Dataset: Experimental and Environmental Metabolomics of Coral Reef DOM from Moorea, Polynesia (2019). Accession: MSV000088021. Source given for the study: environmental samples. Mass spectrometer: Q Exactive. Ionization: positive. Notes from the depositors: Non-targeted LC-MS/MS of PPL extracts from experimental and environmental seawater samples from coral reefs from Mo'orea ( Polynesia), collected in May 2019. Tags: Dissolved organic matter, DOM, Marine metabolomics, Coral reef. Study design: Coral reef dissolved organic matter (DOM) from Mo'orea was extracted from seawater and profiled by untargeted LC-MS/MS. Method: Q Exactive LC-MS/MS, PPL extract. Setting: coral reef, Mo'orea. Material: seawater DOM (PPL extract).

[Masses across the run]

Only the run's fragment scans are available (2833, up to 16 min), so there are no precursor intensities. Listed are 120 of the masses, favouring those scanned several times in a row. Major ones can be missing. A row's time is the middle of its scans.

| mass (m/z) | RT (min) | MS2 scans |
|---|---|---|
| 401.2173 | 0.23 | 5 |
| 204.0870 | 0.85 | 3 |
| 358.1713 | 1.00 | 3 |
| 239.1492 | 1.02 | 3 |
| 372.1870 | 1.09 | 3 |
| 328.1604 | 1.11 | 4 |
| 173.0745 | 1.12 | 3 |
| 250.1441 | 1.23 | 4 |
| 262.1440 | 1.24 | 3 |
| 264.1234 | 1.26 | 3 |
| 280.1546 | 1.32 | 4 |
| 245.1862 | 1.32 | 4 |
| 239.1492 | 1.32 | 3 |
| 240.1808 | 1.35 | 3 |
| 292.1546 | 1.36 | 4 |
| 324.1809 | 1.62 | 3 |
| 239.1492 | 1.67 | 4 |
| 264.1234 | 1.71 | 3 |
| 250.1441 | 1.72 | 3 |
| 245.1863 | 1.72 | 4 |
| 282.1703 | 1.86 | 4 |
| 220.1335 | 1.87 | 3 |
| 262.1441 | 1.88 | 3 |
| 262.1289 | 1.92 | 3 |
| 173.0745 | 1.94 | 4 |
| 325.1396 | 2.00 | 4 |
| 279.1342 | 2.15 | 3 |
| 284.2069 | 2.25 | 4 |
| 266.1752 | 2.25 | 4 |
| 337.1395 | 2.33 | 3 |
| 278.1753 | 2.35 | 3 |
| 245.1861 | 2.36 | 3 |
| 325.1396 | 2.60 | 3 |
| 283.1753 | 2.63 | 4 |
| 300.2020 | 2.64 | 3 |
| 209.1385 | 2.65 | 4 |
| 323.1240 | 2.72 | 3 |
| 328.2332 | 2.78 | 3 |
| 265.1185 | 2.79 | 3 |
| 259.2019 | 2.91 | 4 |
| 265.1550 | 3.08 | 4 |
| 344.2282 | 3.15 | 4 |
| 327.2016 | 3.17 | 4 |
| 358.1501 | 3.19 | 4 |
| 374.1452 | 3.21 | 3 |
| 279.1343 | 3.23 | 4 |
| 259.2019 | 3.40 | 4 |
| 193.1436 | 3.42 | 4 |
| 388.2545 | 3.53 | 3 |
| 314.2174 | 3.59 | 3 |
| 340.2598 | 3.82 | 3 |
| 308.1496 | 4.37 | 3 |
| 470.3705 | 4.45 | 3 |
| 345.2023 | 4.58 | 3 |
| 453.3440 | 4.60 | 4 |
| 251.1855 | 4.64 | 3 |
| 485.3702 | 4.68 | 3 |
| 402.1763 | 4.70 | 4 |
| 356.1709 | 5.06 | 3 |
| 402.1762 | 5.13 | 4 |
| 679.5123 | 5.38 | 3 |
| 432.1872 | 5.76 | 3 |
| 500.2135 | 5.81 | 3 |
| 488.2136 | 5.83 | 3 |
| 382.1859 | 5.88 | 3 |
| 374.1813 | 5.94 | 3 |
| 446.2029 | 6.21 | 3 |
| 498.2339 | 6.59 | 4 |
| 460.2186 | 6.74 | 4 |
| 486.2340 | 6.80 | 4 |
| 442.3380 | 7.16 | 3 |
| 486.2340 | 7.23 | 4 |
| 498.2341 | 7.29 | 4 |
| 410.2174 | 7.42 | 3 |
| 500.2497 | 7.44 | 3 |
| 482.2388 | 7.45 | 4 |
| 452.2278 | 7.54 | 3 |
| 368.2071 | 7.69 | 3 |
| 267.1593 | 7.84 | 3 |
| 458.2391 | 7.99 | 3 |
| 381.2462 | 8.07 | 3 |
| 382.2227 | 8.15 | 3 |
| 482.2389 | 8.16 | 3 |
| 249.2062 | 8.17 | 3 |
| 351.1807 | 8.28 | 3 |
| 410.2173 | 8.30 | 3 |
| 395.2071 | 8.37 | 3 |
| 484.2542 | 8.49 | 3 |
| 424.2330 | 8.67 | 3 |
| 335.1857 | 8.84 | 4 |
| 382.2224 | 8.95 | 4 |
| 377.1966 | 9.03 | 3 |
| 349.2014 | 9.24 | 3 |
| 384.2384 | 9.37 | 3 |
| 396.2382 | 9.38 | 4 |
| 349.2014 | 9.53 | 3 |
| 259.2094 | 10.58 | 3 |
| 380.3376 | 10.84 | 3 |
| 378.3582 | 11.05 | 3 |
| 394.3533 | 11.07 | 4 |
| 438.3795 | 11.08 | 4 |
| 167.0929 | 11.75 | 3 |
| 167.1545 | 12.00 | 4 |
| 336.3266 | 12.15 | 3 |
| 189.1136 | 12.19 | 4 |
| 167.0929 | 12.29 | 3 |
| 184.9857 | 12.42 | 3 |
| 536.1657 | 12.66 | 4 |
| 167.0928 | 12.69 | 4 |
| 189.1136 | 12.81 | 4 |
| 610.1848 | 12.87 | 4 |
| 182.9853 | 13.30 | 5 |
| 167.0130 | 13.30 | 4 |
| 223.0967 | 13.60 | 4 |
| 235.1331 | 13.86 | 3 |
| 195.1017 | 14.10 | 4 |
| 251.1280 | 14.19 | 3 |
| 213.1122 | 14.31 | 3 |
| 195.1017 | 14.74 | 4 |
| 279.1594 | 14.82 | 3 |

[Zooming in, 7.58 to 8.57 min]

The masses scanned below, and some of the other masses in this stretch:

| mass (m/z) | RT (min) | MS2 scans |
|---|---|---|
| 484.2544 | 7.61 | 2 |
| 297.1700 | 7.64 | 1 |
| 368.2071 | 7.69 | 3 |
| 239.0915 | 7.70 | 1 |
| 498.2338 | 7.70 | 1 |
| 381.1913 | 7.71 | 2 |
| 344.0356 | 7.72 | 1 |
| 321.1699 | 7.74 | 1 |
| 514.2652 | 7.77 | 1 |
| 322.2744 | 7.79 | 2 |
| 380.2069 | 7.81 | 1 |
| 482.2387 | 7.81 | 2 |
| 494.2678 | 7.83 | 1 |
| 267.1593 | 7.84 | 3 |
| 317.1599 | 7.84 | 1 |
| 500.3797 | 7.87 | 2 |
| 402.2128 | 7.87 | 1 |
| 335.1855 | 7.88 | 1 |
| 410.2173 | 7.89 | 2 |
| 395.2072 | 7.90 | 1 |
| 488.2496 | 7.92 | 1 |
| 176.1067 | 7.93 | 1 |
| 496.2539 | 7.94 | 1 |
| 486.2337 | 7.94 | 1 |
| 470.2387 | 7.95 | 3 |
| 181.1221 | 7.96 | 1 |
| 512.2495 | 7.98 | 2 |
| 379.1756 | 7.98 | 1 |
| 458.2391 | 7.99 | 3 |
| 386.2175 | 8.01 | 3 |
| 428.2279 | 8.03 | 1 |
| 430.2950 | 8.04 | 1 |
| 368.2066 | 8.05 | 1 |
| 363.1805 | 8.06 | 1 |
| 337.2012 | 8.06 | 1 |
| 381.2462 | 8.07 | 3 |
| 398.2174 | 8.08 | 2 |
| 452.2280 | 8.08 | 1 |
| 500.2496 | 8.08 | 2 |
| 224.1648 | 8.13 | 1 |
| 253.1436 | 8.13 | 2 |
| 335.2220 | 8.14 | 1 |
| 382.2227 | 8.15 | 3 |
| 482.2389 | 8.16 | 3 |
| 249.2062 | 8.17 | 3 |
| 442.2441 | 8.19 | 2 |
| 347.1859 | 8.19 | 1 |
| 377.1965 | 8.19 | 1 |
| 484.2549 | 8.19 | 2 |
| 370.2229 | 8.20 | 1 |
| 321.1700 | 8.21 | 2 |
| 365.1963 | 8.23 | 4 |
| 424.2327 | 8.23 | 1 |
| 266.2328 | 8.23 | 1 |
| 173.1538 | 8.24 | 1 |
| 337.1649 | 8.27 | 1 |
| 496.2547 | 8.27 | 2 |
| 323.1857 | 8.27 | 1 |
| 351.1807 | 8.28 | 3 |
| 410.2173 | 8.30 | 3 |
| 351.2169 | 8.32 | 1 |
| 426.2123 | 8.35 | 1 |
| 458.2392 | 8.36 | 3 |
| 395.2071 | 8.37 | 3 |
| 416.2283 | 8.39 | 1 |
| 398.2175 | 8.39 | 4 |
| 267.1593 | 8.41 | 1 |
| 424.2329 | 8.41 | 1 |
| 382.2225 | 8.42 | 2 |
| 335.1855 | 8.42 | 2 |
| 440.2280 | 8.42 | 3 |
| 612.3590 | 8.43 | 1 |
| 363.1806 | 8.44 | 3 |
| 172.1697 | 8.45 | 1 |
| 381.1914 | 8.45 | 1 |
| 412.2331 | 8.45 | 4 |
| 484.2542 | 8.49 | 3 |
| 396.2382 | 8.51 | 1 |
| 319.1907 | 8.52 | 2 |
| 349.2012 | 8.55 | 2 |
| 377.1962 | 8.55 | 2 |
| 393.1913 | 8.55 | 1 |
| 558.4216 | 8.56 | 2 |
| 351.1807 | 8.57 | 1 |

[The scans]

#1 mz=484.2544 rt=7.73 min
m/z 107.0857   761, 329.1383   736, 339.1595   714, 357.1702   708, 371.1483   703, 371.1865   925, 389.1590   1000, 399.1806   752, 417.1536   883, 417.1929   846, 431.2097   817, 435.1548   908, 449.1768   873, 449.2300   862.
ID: Ion C24H38NO9+, likely [M+NH4]+ of C24H34O9; structure open. Estimated probability 0.97.
Annotated peaks: 107.0857 C8H11+; 339.1595 C21H23O4+; 357.1702 C21H25O5+; 371.1483 C21H23O6+; 371.1865 C22H27O5+; 389.1590 C21H25O7+; 399.1806 C23H27O6+

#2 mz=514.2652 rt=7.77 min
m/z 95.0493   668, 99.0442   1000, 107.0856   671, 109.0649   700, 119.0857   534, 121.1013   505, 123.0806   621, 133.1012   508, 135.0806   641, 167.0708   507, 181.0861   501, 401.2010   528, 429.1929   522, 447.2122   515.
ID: Ion C25H40NO10+, likely [M+NH4]+ of C25H36O10; structure open. Estimated probability 0.91.
Annotated peaks: 95.0493 C6H7O+; 99.0442 C5H7O2+; 107.0856 C8H11+; 109.0649 C7H9O+; 119.0857 C9H11+; 121.1013 C9H13+; 123.0806 C8H11O+; 133.1012 C10H13+; 135.0806 C9H11O+; 167.0708 C9H11O3+; 181.0861 C10H13O3+

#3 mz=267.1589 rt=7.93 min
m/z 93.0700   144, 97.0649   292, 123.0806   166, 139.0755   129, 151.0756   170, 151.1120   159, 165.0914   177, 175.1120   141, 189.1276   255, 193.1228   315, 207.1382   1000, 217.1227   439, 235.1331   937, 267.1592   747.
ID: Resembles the [M+H]+ spectrum of Methyl jasmonate (CCC=CCC1C(=O)CCC1CC(=O)OC, m/z 225.1485); the precursor differs by +C2H2O. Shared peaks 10, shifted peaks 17. That gives C15H22O4 ([M+H]+). The formula is firmer than the structure.
Annotated peaks: 93.0700 C7H9+ loss of C8H14O4; 97.0649 C6H9O+ loss of C9H14O3; 123.0806 C8H11O+ loss of C7H12O3; 139.0755 C8H11O2+ loss of C7H12O2; 151.0756 C9H11O2+ loss of C6H12O2; 151.1120 C10H15O+ loss of C5H8O3; 165.0914 C10H13O2+ loss of C5H10O2; 175.1120 C12H15O+ loss of C3H8O3; 189.1276 C13H17O+ loss of C2H6O3; 193.1228 C12H17O2+ loss of C3H6O2; 207.1382 C13H19O2+ loss of C2H4O2; 217.1227 C14H17O2+; 235.1331 C14H19O3+ loss of CH4O; 267.1592 precursor

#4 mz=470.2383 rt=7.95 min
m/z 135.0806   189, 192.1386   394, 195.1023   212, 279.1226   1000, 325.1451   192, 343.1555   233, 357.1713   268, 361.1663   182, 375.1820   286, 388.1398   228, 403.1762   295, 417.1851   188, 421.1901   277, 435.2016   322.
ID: Ion formula C23H36NO9+; adduct and structure open. Estimated probability 0.99.
Annotated peaks: 135.0806 C9H11O+; 192.1386 C12H18NO+; 195.1023 C11H15O3+; 279.1226 C15H19O5+ loss of C8H17NO4; 343.1555 C20H23O5+; 403.1762 C22H27O7+; 435.2016 C23H31O8+ loss of H2O + NH3

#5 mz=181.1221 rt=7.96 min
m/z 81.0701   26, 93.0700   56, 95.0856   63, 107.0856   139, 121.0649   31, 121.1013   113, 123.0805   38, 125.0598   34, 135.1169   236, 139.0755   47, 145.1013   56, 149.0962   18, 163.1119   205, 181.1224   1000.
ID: Neutral formula C11H16O2 ([M+H]+); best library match Dihydroactinidiolide, SMILES C1CC(C)(C)C2=CC(=O)OC2(C)C1. Class: Organoheterocyclic compounds > Benzofurans.
Annotated peaks: 81.0701 C6H9+ loss of C5H8O2; 93.0700 C7H9+ loss of C4H8O2; 95.0856 C7H11+ loss of C4H6O2; 107.0856 C8H11+ loss of C3H6O2; 121.0649 C8H9O+ loss of C3H8O; 121.1013 C9H13+ loss of C2H4O2; 123.0805 C8H11O+ loss of C3H6O; 125.0598 C7H9O2+ loss of C4H8; 135.1169 C10H15+ loss of CH2O2; 139.0755 C8H11O2+ loss of C3H6; 145.1013 C11H13+ loss of 2 H2O; 163.1119 C11H15O+ loss of H2O; 181.1224 precursor

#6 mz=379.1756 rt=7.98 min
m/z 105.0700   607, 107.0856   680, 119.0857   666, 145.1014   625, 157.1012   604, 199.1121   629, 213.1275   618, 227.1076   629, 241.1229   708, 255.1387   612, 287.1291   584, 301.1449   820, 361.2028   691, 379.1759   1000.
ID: Ion C20H27O7+, likely [M+H]+ of C20H26O7; structure open. Estimated probability 0.86.
Annotated peaks: 105.0700 C8H9+; 107.0856 C8H11+; 119.0857 C9H11+; 145.1014 C11H13+; 157.1012 C12H13+; 199.1121 C14H15O+ loss of C6H12O6; 213.1275 C15H17O+ loss of C5H10O6; 227.1076 C15H15O2+ loss of C5H12O5; 241.1229 C16H17O2+ loss of C4H10O5; 255.1387 C17H19O2+ loss of C3H8O5; 287.1291 C17H19O4+ loss of C3H8O3; 379.1759 precursor

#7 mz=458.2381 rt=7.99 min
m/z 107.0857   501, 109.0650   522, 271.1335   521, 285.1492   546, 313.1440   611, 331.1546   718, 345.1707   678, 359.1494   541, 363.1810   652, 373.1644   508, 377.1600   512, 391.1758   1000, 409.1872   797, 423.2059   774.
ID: Ion formula C22H36NO9+; adduct and structure open. Estimated probability 0.98.
Annotated peaks: 107.0857 C8H11+; 109.0650 C7H9O+; 313.1440 C19H21O4+; 331.1546 C19H23O5+; 345.1707 C20H25O5+; 359.1494 C20H23O6+; 363.1810 C20H27O6+; 373.1644 C21H25O6+; 377.1600 C20H25O7+; 391.1758 C21H27O7+; 409.1872 C21H29O8+

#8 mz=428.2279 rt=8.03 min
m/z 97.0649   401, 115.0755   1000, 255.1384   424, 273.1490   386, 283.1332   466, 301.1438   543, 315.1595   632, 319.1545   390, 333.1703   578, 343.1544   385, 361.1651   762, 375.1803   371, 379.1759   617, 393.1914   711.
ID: Ion C21H34NO8+, likely [M+NH4]+ of C21H30O8; structure open. Estimated probability 0.97.
Annotated peaks: 97.0649 C6H9O+; 115.0755 C6H11O2+; 283.1332 C18H19O3+; 301.1438 C18H21O4+; 315.1595 C19H23O4+; 319.1545 C18H23O5+; 333.1703 C19H25O5+; 343.1544 C20H23O5+; 361.1651 C20H25O6+; 375.1803 C21H27O6+ loss of 2 H2O + NH3; 379.1759 C20H27O7+; 393.1914 C21H29O7+ loss of H2O + NH3

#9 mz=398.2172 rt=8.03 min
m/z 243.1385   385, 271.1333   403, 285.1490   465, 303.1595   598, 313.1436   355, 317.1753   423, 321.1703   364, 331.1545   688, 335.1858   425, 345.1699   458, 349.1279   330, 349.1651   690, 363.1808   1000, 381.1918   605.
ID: Ion C20H32NO7+, likely [M+NH4]+ of C20H28O7; structure open. Estimated probability 0.97.
Annotated peaks: 271.1333 C17H19O3+; 285.1490 C18H21O3+; 303.1595 C18H23O4+; 313.1436 C19H21O4+; 317.1753 C19H25O4+; 321.1703 C18H25O5+ loss of C2H7NO2; 331.1545 C19H23O5+; 335.1858 C19H27O5+ loss of CH5NO2; 345.1699 C20H25O5+ loss of 2 H2O + NH3; 349.1651 C19H25O6+; 363.1808 C20H27O6+ loss of H2O + NH3; 381.1918 C20H29O7+ loss of NH3

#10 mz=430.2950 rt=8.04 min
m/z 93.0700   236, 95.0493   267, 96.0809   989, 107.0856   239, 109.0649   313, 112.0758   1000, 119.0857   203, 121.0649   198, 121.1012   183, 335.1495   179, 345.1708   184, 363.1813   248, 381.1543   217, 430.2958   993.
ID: Ion formula C26H40NO4+; adduct and structure open. Estimated probability 0.98.
Annotated peaks: 93.0700 C7H9+; 95.0493 C6H7O+; 96.0809 C6H10N+; 107.0856 C8H11+; 109.0649 C7H9O+; 112.0758 C6H10NO+; 119.0857 C9H11+; 121.0649 C8H9O+; 121.1012 C9H13+; 430.2958 precursor

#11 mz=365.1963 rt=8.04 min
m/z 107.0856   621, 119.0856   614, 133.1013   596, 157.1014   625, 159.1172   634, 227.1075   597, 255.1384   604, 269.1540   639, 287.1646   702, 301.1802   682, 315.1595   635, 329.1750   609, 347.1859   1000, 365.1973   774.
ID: Ion formula C20H29O6+; adduct and structure open. Estimated probability 1.00.
Annotated peaks: 107.0856 C8H11+; 119.0856 C9H11+; 133.1013 C10H13+; 157.1014 C12H13+; 159.1172 C12H15+; 255.1384 C17H19O2+; 269.1540 C18H21O2+; 287.1646 C18H23O3+ loss of C2H6O3; 301.1802 C19H25O3+ loss of CH2O2 + H2O; 315.1595 C19H23O4+; 329.1750 C20H25O4+ loss of 2 H2O; 347.1859 C20H27O5+ loss of H2O; 365.1973 precursor

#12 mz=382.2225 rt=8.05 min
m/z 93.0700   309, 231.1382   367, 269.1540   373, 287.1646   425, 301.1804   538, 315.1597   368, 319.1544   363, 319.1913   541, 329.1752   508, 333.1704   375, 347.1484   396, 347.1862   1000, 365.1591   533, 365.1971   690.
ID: Ion C20H32NO6+, likely [M+NH4]+ of C20H28O6; structure open. Estimated probability 0.99.
Annotated peaks: 93.0700 C7H9+; 231.1382 C15H19O2+ loss of C5H13NO4; 269.1540 C18H21O2+; 287.1646 C18H23O3+; 301.1804 C19H25O3+; 315.1597 C19H23O4+; 319.1544 C18H23O5+; 319.1913 C19H27O4+ loss of CH5NO2; 329.1752 C20H25O4+ loss of 2 H2O + NH3; 333.1704 C19H25O5+; 347.1862 C20H27O5+ loss of H2O + NH3; 365.1971 C20H29O6+ loss of NH3

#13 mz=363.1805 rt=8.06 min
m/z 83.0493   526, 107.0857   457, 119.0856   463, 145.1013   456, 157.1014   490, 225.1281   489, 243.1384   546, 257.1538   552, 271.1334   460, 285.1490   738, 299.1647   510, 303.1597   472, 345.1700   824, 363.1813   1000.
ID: Ion formula C20H27O6+; adduct and structure open. Estimated probability 1.00.
Annotated peaks: 83.0493 C5H7O+; 107.0857 C8H11+; 119.0856 C9H11+; 145.1013 C11H13+; 157.1014 C12H13+; 225.1281 C16H17O+ loss of C4H10O5; 243.1384 C16H19O2+ loss of C4H8O4; 257.1538 C17H21O2+ loss of C3H6O4; 271.1334 C17H19O3+ loss of C3H8O3; 285.1490 C18H21O3+ loss of C2H6O3; 299.1647 C19H23O3+ loss of CH2O2 + H2O; 303.1597 C18H23O4+ loss of C2H4O2; 345.1700 C20H25O5+ loss of H2O; 363.1813 precursor

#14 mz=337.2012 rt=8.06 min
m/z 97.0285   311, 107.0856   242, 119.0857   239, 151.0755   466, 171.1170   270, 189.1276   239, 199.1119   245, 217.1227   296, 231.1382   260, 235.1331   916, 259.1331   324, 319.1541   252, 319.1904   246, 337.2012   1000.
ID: Ion formula C19H29O5+; adduct and structure open. Estimated probability 0.99.
Annotated peaks: 97.0285 C5H5O2+; 107.0856 C8H11+; 119.0857 C9H11+; 151.0755 C9H11O2+ loss of C10H18O3; 171.1170 C13H15+ loss of C6H14O5; 189.1276 C13H17O+ loss of C6H12O4; 217.1227 C14H17O2+ loss of C5H12O3; 231.1382 C15H19O2+ loss of C4H10O3; 235.1331 C14H19O3+ loss of C5H10O2; 259.1331 C16H19O3+; 319.1904 C19H27O4+ loss of H2O; 337.2012 precursor

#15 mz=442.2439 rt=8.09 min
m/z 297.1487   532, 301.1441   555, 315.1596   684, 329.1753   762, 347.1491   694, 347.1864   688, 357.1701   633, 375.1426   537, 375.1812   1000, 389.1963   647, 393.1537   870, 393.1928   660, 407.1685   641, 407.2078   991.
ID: Ion C22H36NO8+, likely [M+NH4]+ of C22H32O8; structure open. Estimated probability 0.98.
Annotated peaks: 297.1487 C19H21O3+; 315.1596 C19H23O4+; 329.1753 C20H25O4+; 347.1491 C19H23O6+; 347.1864 C20H27O5+; 357.1701 C21H25O5+; 375.1812 C21H27O6+; 389.1963 C22H29O6+ loss of 2 H2O + NH3; 407.2078 C22H31O7+ loss of H2O + NH3

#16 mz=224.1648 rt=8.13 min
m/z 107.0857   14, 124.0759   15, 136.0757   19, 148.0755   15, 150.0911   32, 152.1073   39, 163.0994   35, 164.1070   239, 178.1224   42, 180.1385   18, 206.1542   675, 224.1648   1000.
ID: Ion formula C13H22NO2+; adduct and structure open. Estimated probability 1.00.
Annotated peaks: 150.0911 C9H12NO+ loss of C4H10O; 152.1073 C9H14NO+ loss of C4H8O; 164.1070 C10H14NO+ loss of C3H8O; 178.1224 C11H16NO+ loss of C2H6O; 206.1542 C13H20NO+ loss of H2O; 224.1648 precursor

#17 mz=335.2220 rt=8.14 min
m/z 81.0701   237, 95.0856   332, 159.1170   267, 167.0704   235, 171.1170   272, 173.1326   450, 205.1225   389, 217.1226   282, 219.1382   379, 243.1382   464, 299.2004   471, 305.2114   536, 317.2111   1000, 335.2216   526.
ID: Ion formula C20H31O4+; adduct and structure open. Estimated probability 1.00.
Annotated peaks: 81.0701 C6H9+; 95.0856 C7H11+; 159.1170 C12H15+ loss of C8H16O4; 167.0704 C9H11O3+ loss of C11H20O; 171.1170 C13H15+ loss of C7H16O4; 173.1326 C13H17+ loss of C7H14O4; 205.1225 C13H17O2+ loss of C7H14O2; 217.1226 C14H17O2+ loss of C6H14O2; 219.1382 C14H19O2+ loss of C6H12O2; 299.2004 C20H27O2+ loss of 2 H2O; 305.2114 C19H29O3+ loss of CH2O; 317.2111 C20H29O3+ loss of H2O; 335.2216 precursor

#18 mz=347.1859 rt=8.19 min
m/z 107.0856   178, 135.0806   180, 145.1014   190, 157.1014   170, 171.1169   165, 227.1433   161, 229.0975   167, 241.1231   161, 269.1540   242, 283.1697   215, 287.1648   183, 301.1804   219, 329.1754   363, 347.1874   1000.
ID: Comes out with scan 12, and together they fit one molecule, C20H28O6, as [M+NH4]+ there and [M+H-H2O]+ here. So this ion is probably C20H27O5+.
Annotated peaks: 107.0856 C8H11+; 135.0806 C9H11O+; 145.1014 C11H13+; 157.1014 C12H13+ loss of C8H14O5; 171.1169 C13H15+ loss of C7H12O5; 227.1433 C16H19O+ loss of C4H8O4; 241.1231 C16H17O2+ loss of C4H10O3; 269.1540 C18H21O2+ loss of C2H6O3; 283.1697 C19H23O2+ loss of CH2O2 + H2O; 287.1648 C18H23O3+ loss of C2H4O2; 301.1804 C19H25O3+ loss of CH2O2; 329.1754 C20H25O4+ loss of H2O; 347.1874 precursor

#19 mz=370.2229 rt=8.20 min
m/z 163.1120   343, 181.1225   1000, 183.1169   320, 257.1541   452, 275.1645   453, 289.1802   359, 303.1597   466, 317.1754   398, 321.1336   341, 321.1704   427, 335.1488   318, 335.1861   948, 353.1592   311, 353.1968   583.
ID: Ion C19H32NO6+, likely [M+NH4]+ of C19H28O6; structure open. Estimated probability 1.00.
Annotated peaks: 163.1120 C11H15O+; 181.1225 C11H17O2+ loss of C8H15NO4; 183.1169 C14H15+; 257.1541 C17H21O2+; 275.1645 C17H23O3+; 289.1802 C18H25O3+; 303.1597 C18H23O4+; 317.1754 C19H25O4+ loss of 2 H2O + NH3; 321.1704 C18H25O5+; 335.1861 C19H27O5+ loss of H2O + NH3; 353.1968 C19H29O6+ loss of NH3

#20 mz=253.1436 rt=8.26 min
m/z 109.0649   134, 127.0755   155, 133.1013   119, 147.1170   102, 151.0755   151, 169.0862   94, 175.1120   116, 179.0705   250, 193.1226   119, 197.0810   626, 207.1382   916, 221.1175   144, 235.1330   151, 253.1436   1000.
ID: Ion C14H21O4+, likely [M+H]+ of C14H20O4; structure open. Estimated probability 0.91.
Annotated peaks: 109.0649 C7H9O+ loss of C7H12O3; 127.0755 C7H11O2+ loss of C7H10O2; 133.1013 C10H13+ loss of C4H8O4; 147.1170 C11H15+ loss of C3H6O4; 151.0755 C9H11O2+ loss of C5H10O2; 169.0862 C9H13O3+ loss of C5H8O; 175.1120 C12H15O+ loss of C2H6O3; 179.0705 C10H11O3+ loss of C4H10O; 193.1226 C12H17O2+ loss of C2H4O2; 197.0810 C10H13O4+ loss of C4H8; 207.1382 C13H19O2+ loss of CH2O2; 221.1175 C13H17O3+ loss of CH4O; 235.1330 C14H19O3+ loss of H2O; 253.1436 precursor

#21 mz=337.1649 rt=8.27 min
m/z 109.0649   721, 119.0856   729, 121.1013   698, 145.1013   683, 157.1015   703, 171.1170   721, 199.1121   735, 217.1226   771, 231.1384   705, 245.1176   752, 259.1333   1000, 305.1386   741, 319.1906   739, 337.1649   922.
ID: Ion formula C18H25O6+; adduct and structure open. Estimated probability 1.00.
Annotated peaks: 109.0649 C7H9O+; 119.0856 C9H11+; 121.1013 C9H13+; 145.1013 C11H13+ loss of C7H12O6; 157.1015 C12H13+ loss of C6H12O6; 171.1170 C13H15+ loss of C5H10O6; 199.1121 C14H15O+ loss of C4H10O5; 217.1226 C14H17O2+ loss of C4H8O4; 231.1384 C15H19O2+ loss of C3H6O4; 245.1176 C15H17O3+ loss of C3H8O3; 259.1333 C16H19O3+ loss of C2H6O3; 305.1386 C17H21O5+ loss of CH4O; 337.1649 precursor

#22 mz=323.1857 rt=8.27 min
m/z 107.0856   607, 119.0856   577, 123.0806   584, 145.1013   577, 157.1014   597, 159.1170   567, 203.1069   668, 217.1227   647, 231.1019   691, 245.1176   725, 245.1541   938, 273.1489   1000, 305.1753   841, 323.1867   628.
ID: Ion formula C18H27O5+; adduct and structure open. Estimated probability 1.00.
Annotated peaks: 107.0856 C8H11+; 119.0856 C9H11+; 123.0806 C8H11O+; 145.1013 C11H13+ loss of C7H14O5; 157.1014 C12H13+ loss of C6H14O5; 159.1170 C12H15+ loss of C6H12O5; 203.1069 C13H15O2+ loss of C5H12O3; 217.1227 C14H17O2+ loss of C4H10O3; 245.1176 C15H17O3+; 245.1541 C16H21O2+ loss of C2H6O3; 273.1489 C17H21O3+; 305.1753 C18H25O4+ loss of H2O; 323.1867 precursor

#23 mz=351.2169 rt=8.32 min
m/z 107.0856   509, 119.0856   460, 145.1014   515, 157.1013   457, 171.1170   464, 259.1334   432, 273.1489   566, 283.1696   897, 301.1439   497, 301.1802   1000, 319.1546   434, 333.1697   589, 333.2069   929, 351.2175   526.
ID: Ion formula C20H31O5+; adduct and structure open. Estimated probability 1.00.
Annotated peaks: 107.0856 C8H11+; 119.0856 C9H11+; 145.1014 C11H13+; 157.1013 C12H13+ loss of C8H18O5; 171.1170 C13H15+ loss of C7H16O5; 273.1489 C17H21O3+; 283.1696 C19H23O2+; 301.1802 C19H25O3+; 333.2069 C20H29O4+ loss of H2O; 351.2175 precursor

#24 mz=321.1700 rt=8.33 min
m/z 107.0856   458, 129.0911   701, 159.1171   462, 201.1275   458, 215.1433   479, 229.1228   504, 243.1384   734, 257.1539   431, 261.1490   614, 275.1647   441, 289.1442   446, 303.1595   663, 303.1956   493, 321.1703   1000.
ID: Ion formula C18H25O5+; adduct and structure open. Estimated probability 1.00.
Annotated peaks: 107.0856 C8H11+; 129.0911 C7H13O2+ loss of C11H12O3; 159.1171 C12H15+ loss of C6H10O5; 201.1275 C14H17O+ loss of C4H8O4; 215.1433 C15H19O+ loss of C3H6O4; 229.1228 C15H17O2+ loss of C3H8O3; 243.1384 C16H19O2+ loss of C2H6O3; 257.1539 C17H21O2+ loss of CH2O2 + H2O; 261.1490 C16H21O3+ loss of C2H4O2; 275.1647 C17H23O3+ loss of CH2O2; 289.1442 C17H21O4+ loss of CH4O; 303.1595 C18H23O4+ loss of H2O; 321.1703 precursor

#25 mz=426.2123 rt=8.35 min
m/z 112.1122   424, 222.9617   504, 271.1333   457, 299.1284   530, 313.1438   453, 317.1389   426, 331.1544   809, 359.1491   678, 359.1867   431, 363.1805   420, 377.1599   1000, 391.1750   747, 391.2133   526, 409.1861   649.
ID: Ion formula C21H32NO8+; adduct and structure open. Estimated probability 1.00.
Annotated peaks: 299.1284 C18H19O4+; 313.1438 C19H21O4+; 317.1389 C18H21O5+; 331.1544 C19H23O5+; 359.1491 C20H23O6+; 363.1805 C20H27O6+ loss of CH5NO2; 377.1599 C20H25O7+; 391.1750 C21H27O7+ loss of H2O + NH3; 409.1861 C21H29O8+ loss of NH3

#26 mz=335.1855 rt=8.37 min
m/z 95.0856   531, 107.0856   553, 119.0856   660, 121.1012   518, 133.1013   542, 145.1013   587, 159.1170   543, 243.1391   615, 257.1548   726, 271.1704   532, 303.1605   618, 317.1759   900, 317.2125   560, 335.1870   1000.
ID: Ion formula C19H27O5+; adduct and structure open. Estimated probability 1.00.
Annotated peaks: 95.0856 C7H11+; 107.0856 C8H11+; 119.0856 C9H11+; 121.1012 C9H13+; 133.1013 C10H13+; 145.1013 C11H13+ loss of C8H14O5; 159.1170 C12H15+ loss of C7H12O5; 243.1391 C16H19O2+ loss of C3H8O3; 257.1548 C17H21O2+ loss of C2H6O3; 271.1704 C18H23O2+ loss of CH2O2 + H2O; 303.1605 C18H23O4+ loss of CH4O; 317.1759 C19H25O4+ loss of H2O; 335.1870 precursor

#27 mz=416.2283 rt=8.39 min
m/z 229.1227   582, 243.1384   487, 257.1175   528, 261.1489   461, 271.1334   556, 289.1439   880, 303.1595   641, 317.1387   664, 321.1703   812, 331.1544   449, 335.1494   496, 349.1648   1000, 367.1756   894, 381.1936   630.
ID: Ion C20H34NO8+, likely [M+NH4]+ of C20H30O8; structure open. Estimated probability 0.97.
Annotated peaks: 271.1334 C17H19O3+; 289.1439 C17H21O4+; 303.1595 C18H23O4+; 317.1387 C18H21O5+; 321.1703 C18H25O5+; 331.1544 C19H23O5+; 335.1494 C18H23O6+; 349.1648 C19H25O6+; 367.1756 C19H27O7+

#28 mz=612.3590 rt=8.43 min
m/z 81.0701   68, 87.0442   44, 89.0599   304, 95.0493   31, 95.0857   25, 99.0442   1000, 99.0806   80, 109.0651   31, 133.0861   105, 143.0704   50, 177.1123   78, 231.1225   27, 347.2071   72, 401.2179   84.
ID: Ion C28H54NO13+, likely [M+NH4]+ of C28H50O13; structure open. Estimated probability 0.98.
Annotated peaks: 81.0701 C6H9+; 87.0442 C4H7O2+; 89.0599 C4H9O2+; 99.0442 C5H7O2+; 99.0806 C6H11O+; 133.0861 C6H13O3+; 143.0704 C7H11O3+; 177.1123 C8H17O4+; 347.2071 C17H31O7+

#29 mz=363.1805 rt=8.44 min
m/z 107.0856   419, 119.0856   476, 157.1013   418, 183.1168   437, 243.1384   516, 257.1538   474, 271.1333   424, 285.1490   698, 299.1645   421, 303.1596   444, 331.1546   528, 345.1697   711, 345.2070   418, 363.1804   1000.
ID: Elutes with scan 27, and together they fit one molecule, C20H30O8, as [M+NH4]+ there and [M+H-2H2O]+ here. That would make the ion C20H27O6+.
Annotated peaks: 107.0856 C8H11+; 119.0856 C9H11+; 157.1013 C12H13+; 183.1168 C14H15+ loss of C6H12O6; 243.1384 C16H19O2+ loss of C4H8O4; 257.1538 C17H21O2+ loss of C3H6O4; 271.1333 C17H19O3+ loss of C3H8O3; 285.1490 C18H21O3+ loss of C2H6O3; 299.1645 C19H23O3+ loss of CH2O2 + H2O; 303.1596 C18H23O4+ loss of C2H4O2; 331.1546 C19H23O5+ loss of CH4O; 345.1697 C20H25O5+ loss of H2O; 363.1804 precursor

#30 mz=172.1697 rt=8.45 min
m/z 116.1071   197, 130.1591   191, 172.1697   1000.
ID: Ion C10H22NO+, likely [M+H]+ of C10H21NO; structure open. Estimated probability 0.99. Likely class: Carboxylic acids and derivatives.
Possible structures for C10H21NO [M+H]+ (probability): N,N-Dibutylacetamide, CCCCN(CCCC)C(C)=O, p=0.39; none of these, p=0.61
Annotated peaks: 116.1071 C6H14NO+ loss of C4H8; 130.1591 C8H20N+ loss of C2H2O; 172.1697 precursor

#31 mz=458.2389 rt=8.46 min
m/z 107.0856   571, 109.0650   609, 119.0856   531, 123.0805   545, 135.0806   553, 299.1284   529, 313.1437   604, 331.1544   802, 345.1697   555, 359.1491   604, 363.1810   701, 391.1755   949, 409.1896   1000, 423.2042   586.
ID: Ion C22H36NO9+, likely [M+NH4]+ of C22H32O9; structure open. Estimated probability 0.97.
Annotated peaks: 107.0856 C8H11+; 109.0650 C7H9O+; 119.0856 C9H11+; 123.0805 C8H11O+; 135.0806 C9H11O+; 313.1437 C19H21O4+; 331.1544 C19H23O5+; 345.1697 C20H25O5+; 359.1491 C20H23O6+; 363.1810 C20H27O6+; 391.1755 C21H27O7+

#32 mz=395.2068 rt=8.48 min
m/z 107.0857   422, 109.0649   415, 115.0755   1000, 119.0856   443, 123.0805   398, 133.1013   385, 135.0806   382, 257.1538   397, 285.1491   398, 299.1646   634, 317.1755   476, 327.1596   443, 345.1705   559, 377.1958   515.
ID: Ion C21H31O7+, likely [M+H]+ of C21H30O7; structure open. Estimated probability 0.89.
Annotated peaks: 107.0857 C8H11+; 109.0649 C7H9O+; 115.0755 C6H11O2+; 119.0856 C9H11+; 123.0805 C8H11O+; 133.1013 C10H13+; 135.0806 C9H11O+; 257.1538 C17H21O2+ loss of C4H10O5; 285.1491 C18H21O3+; 299.1646 C19H23O3+; 317.1755 C19H25O4+ loss of C2H6O3; 327.1596 C20H23O4+; 345.1705 C20H25O5+; 377.1958 C21H29O6+ loss of H2O

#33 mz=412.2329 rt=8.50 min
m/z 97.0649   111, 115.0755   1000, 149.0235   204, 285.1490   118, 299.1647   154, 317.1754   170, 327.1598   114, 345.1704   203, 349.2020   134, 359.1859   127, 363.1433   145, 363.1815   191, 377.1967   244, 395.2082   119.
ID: Ion C21H34NO7+, likely [M+NH4]+ of C21H30O7; structure open. Estimated probability 0.95.
Annotated peaks: 97.0649 C6H9O+; 115.0755 C6H11O2+; 149.0235 C8H5O3+; 285.1490 C18H21O3+; 299.1647 C19H23O3+; 317.1754 C19H25O4+; 327.1598 C20H23O4+; 345.1704 C20H25O5+; 349.2020 C20H29O5+ loss of CH5NO2; 359.1859 C21H27O5+ loss of 2 H2O + NH3; 363.1815 C20H27O6+; 377.1967 C21H29O6+ loss of H2O + NH3; 395.2082 C21H31O7+ loss of NH3

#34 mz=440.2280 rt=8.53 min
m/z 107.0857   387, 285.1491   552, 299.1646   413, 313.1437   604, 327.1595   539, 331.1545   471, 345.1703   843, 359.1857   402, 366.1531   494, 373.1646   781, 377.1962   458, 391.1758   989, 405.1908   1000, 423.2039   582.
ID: Ion C22H34NO8+, likely [M+NH4]+ of C22H30O8; structure open. Estimated probability 0.96.
Annotated peaks: 107.0857 C8H11+; 299.1646 C19H23O3+; 313.1437 C19H21O4+; 327.1595 C20H23O4+; 331.1545 C19H23O5+; 345.1703 C20H25O5+; 359.1857 C21H27O5+; 373.1646 C21H25O6+; 377.1962 C21H29O6+ loss of CH5NO2; 391.1758 C21H27O7+; 405.1908 C22H29O7+ loss of H2O + NH3

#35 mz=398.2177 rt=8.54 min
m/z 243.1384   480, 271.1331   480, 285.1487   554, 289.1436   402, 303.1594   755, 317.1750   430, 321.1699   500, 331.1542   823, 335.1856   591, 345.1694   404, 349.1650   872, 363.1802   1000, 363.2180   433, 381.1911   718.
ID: Ion C20H32NO7+, likely [M+NH4]+ of C20H28O7; structure open. Estimated probability 0.97.
Annotated peaks: 271.1331 C17H19O3+; 285.1487 C18H21O3+; 289.1436 C17H21O4+; 303.1594 C18H23O4+; 317.1750 C19H25O4+; 321.1699 C18H25O5+ loss of C2H7NO2; 331.1542 C19H23O5+; 335.1856 C19H27O5+ loss of CH5NO2; 345.1694 C20H25O5+ loss of 2 H2O + NH3; 349.1650 C19H25O6+; 363.1802 C20H27O6+ loss of H2O + NH3; 381.1911 C20H29O7+ loss of NH3

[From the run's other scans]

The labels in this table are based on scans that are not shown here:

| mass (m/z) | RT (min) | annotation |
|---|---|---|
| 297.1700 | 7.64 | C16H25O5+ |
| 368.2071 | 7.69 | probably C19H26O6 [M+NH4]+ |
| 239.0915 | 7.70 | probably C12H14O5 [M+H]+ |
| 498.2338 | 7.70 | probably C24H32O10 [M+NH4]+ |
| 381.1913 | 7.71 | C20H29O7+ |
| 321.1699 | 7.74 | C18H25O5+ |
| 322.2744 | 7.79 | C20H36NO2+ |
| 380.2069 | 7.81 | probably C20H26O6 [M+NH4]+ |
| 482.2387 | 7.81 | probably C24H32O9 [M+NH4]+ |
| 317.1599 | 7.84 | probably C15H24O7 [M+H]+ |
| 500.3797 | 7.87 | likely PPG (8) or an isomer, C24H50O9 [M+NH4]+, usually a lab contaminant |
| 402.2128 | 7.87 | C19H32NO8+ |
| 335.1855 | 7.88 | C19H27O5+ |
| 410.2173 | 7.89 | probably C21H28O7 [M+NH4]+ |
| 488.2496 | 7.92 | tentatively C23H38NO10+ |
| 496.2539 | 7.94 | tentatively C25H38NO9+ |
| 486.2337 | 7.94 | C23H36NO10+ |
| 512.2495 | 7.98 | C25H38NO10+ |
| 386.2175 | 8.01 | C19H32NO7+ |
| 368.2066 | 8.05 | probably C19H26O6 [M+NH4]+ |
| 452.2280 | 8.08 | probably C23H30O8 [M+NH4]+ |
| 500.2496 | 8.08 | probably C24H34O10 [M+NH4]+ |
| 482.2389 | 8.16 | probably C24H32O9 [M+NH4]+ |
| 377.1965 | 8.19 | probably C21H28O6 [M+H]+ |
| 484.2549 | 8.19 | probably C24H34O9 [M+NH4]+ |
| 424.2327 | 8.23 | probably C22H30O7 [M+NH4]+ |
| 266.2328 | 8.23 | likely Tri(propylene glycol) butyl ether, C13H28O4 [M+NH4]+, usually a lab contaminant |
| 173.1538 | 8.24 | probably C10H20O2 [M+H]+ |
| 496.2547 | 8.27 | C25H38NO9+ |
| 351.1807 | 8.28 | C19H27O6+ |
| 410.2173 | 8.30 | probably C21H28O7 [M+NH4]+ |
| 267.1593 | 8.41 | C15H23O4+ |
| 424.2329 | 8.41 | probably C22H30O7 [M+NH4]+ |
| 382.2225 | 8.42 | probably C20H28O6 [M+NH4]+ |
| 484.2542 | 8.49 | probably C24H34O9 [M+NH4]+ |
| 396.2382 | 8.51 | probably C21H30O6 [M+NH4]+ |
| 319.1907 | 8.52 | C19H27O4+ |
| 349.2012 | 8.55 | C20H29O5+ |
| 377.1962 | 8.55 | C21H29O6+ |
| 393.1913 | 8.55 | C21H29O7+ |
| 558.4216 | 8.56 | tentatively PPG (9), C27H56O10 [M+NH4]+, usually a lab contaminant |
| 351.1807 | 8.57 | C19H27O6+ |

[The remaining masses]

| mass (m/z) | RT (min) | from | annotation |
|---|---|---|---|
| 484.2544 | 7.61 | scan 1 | probably C24H34O9 [M+NH4]+ |
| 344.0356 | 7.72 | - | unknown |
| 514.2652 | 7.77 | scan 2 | probably C25H36O10 [M+NH4]+ |
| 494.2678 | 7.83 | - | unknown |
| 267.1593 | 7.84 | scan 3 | probably C15H22O4 [M+H]+ |
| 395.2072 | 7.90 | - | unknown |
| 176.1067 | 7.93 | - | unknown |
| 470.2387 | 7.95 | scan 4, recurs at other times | C23H36NO9+ (perhaps background, or a peak's tail) |
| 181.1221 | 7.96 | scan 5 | putatively Dihydroactinidiolide, C11H16O2 [M+H]+ |
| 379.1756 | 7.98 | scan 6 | probably C20H26O7 [M+H]+ |
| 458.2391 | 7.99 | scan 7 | C22H36NO9+ |
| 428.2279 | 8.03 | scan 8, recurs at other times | probably C21H30O8 [M+NH4]+ (perhaps background, or a peak's tail) |
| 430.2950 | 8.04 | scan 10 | C26H40NO4+ |
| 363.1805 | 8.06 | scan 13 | C20H27O6+ |
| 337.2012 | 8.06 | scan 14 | C19H29O5+ |
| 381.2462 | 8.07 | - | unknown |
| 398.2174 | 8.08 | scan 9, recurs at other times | probably C20H28O7 [M+NH4]+ (perhaps background, or a peak's tail) |
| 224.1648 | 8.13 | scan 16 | C13H22NO2+ |
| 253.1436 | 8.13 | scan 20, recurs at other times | probably C14H20O4 [M+H]+ (perhaps background, or a peak's tail) |
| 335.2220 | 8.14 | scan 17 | C20H31O4+ |
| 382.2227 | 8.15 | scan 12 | probably C20H28O6 [M+NH4]+ |
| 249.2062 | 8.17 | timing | probably [M+H]+ of the molecule that gives 266.2328 (likely Tri(propylene glycol) butyl ether), usually a lab contaminant |
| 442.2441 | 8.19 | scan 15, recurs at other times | probably C22H32O8 [M+NH4]+ (perhaps background, or a peak's tail) |
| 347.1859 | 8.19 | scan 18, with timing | probably [M+H-H2O]+ of the molecule that gives 382.2227 (C20H28O6) |
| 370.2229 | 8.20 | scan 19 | probably C19H28O6 [M+NH4]+ |
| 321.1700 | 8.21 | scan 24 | C18H25O5+ |
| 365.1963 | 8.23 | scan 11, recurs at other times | C20H29O6+ (perhaps background, or a peak's tail) |
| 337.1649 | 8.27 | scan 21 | C18H25O6+ |
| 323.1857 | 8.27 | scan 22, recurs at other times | C18H27O5+ (perhaps background, or a peak's tail) |
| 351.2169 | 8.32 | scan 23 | C20H31O5+ |
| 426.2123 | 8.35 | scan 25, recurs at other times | C21H32NO8+ (perhaps background, or a peak's tail) |
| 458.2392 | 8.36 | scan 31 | probably C22H32O9 [M+NH4]+ |
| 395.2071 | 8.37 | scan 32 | probably C21H30O7 [M+H]+ |
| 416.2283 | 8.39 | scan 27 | probably C20H30O8 [M+NH4]+ |
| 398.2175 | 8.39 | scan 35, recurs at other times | probably C20H28O7 [M+NH4]+ (perhaps background, or a peak's tail) |
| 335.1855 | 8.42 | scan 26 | C19H27O5+ |
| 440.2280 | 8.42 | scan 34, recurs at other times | probably C22H30O8 [M+NH4]+ (perhaps background, or a peak's tail) |
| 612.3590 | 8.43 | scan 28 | probably C28H50O13 [M+NH4]+ |
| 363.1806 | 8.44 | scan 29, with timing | probably [M+H-2H2O]+ of the molecule that gives 416.2283 (C20H30O8) |
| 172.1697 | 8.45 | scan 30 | probably C10H21NO [M+H]+ |
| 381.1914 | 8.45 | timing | probably [M+H-H2O]+ of the molecule that gives 416.2283 (C20H30O8) |
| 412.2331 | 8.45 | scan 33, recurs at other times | probably C21H30O7 [M+NH4]+ (perhaps background, or a peak's tail) |

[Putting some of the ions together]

- At 8.15 min, 2 masses probably come from one molecule, C20H28O6: 382.2227 [M+NH4]+ and 347.1859 [M+H-H2O]+.
- At 8.23 min, 2 masses probably come from one molecule, likely Tri(propylene glycol) butyl ether (C13H28O4), usually a lab contaminant: 266.2328 [M+NH4]+ and 249.2062 [M+H]+.
- At 8.39 min, 3 masses probably come from one molecule, C20H30O8: 416.2283 [M+NH4]+, 381.1914 [M+H-H2O]+ and 363.1806 [M+H-2H2O]+.